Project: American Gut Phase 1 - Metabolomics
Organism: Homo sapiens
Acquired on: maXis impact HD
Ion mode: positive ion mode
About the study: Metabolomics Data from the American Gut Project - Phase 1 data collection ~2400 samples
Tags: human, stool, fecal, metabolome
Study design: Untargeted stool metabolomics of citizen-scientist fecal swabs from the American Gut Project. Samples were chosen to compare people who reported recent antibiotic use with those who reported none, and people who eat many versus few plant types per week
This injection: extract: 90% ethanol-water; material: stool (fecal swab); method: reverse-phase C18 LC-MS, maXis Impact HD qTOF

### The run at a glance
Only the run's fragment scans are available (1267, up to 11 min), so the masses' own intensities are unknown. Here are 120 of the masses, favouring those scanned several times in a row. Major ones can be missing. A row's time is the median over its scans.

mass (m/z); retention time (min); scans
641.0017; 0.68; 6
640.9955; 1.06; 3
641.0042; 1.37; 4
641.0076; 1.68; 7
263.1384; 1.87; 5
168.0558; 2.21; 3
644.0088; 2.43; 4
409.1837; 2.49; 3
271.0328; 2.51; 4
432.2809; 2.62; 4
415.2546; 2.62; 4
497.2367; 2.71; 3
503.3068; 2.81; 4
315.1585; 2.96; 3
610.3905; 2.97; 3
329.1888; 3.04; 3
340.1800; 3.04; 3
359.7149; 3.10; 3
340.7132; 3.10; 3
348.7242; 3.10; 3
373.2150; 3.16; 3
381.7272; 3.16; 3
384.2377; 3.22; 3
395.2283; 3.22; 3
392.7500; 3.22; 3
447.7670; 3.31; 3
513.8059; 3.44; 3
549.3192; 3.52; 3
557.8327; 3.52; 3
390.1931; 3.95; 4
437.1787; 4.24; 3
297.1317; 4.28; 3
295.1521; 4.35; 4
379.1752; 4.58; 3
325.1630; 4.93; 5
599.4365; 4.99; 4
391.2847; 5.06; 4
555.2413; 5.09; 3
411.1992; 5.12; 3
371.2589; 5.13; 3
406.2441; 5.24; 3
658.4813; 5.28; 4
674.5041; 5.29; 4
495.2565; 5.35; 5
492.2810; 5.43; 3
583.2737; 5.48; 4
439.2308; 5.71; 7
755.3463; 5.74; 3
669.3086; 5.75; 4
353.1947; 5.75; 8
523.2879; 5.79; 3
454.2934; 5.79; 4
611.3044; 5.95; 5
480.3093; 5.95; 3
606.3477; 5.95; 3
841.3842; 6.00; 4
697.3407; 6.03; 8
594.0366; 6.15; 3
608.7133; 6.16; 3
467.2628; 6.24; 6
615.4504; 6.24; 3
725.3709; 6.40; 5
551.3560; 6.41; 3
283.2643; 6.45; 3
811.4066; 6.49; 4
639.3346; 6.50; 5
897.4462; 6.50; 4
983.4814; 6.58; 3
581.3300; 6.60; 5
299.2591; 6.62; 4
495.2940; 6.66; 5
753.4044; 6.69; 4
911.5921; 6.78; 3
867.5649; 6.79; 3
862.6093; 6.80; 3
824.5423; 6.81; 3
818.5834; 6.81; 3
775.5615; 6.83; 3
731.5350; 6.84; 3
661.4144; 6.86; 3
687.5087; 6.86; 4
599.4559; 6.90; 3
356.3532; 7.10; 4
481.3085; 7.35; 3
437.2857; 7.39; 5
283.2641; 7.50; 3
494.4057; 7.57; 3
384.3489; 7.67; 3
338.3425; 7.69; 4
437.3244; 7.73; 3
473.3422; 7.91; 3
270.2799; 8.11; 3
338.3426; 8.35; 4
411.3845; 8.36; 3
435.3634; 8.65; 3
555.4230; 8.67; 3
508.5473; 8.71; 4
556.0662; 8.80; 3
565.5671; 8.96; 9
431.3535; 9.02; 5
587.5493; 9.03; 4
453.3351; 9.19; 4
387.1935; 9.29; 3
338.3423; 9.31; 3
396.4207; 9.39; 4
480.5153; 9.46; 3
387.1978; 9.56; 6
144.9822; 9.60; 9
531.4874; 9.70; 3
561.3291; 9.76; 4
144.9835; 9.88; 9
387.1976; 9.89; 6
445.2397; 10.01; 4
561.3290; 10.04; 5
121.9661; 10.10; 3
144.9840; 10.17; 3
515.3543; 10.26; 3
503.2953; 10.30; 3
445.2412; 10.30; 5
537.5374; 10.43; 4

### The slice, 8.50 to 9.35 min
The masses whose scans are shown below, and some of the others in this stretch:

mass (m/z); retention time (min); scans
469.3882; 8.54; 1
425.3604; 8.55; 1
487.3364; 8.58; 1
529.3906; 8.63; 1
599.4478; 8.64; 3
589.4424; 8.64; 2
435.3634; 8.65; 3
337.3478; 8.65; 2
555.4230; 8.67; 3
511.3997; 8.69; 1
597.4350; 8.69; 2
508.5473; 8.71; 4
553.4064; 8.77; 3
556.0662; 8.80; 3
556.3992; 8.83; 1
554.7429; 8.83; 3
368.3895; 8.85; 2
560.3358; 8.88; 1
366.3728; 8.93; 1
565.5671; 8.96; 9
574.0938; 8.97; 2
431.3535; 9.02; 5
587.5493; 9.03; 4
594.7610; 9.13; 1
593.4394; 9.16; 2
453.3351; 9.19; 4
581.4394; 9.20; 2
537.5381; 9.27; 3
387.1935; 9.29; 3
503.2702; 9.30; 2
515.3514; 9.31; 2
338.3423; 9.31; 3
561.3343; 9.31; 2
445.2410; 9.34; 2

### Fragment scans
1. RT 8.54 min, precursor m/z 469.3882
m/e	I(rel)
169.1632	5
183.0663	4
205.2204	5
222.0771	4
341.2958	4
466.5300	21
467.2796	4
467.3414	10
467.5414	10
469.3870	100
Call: Best ion formula, uncertain: C26H54NaO5+. This ion alone may not settle the call.

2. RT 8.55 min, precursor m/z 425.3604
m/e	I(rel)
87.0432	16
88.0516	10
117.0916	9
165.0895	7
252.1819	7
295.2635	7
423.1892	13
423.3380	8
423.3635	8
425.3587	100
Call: Best ion formula, uncertain: C26H49O4+. This scan alone may not settle the call.

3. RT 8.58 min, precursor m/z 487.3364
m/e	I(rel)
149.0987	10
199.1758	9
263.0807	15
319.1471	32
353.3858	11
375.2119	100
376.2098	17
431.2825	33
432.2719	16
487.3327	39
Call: Best ion formula, uncertain: C30H48O3P+. This scan alone may not settle the call.

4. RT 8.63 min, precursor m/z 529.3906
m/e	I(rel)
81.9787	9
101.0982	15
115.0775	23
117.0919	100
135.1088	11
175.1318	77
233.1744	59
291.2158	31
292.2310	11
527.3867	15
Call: Best ion formula, uncertain: C33H53O5+. This scan alone may not settle the call.

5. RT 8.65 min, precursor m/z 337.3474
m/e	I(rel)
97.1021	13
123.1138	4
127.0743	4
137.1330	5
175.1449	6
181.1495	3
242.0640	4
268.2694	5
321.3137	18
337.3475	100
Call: Best ion formula, uncertain: C23H45O+.

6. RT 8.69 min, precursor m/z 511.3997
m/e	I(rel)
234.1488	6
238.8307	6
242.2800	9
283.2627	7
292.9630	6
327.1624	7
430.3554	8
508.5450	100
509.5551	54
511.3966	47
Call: Best ion formula, uncertain: C28H56NaO6+. This scan alone may not settle the call. Some main peaks are unassigned, so the spectrum may be mixed.

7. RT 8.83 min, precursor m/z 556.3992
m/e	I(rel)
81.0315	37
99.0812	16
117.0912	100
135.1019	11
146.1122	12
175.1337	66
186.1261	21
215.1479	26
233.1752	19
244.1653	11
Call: By mass alone: 135.1019 C6H15O3+, 117.0912 C6H13O2+, 99.0812 C6H11O+. Formula: undetermined. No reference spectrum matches.

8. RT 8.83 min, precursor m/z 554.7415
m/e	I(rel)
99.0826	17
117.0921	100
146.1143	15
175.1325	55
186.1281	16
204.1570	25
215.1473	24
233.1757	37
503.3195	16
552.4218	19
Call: Formula: undetermined. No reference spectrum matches.

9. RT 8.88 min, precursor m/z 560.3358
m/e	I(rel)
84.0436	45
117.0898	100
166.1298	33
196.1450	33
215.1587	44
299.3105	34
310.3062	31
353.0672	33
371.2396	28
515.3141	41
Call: Mass differences fit CH3NO to 515.3141. By mass alone: 84.0436 C4H6NO+. Possible markers: 84.0436 (glutamate or glutamine fragment). Formula: undetermined. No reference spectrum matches.

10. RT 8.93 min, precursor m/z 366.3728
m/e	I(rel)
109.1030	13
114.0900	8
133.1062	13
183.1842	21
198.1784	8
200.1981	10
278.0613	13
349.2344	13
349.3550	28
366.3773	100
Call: Formula: undetermined. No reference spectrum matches.

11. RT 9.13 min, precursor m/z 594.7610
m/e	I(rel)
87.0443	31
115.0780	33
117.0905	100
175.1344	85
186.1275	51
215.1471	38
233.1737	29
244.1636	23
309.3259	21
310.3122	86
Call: By mass alone: 87.0443 C4H7O2+. Formula: undetermined. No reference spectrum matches.

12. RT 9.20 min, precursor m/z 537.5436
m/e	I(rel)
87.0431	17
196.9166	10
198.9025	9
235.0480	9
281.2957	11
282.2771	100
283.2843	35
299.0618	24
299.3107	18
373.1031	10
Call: By mass alone: 87.0431 C4H7O2+. Formula: undetermined. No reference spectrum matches.

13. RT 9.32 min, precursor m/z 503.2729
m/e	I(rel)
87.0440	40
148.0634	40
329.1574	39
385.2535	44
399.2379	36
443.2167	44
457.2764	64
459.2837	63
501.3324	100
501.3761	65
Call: Mass differences fit CO2 to 459.2837. By mass alone: 87.0440 C4H7O2+. Formula: undetermined. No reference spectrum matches.

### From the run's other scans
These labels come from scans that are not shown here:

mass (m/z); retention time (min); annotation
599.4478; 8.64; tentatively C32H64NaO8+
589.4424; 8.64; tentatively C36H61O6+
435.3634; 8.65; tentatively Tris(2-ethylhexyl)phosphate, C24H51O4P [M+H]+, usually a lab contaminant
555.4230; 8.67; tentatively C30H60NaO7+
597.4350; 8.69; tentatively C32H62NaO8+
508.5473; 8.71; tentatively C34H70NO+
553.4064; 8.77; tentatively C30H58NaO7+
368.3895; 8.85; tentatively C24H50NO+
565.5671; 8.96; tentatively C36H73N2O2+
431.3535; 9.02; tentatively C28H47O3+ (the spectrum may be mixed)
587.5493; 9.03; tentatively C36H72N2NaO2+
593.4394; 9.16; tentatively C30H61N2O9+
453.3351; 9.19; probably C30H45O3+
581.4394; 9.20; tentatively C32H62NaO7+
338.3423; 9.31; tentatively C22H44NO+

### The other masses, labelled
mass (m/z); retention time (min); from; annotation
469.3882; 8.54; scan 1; tentatively C26H54NaO5+
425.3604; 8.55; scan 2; tentatively C26H49O4+
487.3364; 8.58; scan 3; tentatively C30H48O3P+
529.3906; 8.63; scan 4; tentatively C33H53O5+
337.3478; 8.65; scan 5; tentatively C23H45O+
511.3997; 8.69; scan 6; tentatively C28H56NaO6+ (the spectrum may be mixed)
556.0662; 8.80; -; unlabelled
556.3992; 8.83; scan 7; unlabelled
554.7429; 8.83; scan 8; unlabelled
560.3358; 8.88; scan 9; unlabelled
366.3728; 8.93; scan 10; unlabelled
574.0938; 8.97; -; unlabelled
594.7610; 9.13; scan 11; unlabelled
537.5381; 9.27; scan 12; unlabelled
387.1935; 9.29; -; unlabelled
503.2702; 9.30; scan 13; unlabelled
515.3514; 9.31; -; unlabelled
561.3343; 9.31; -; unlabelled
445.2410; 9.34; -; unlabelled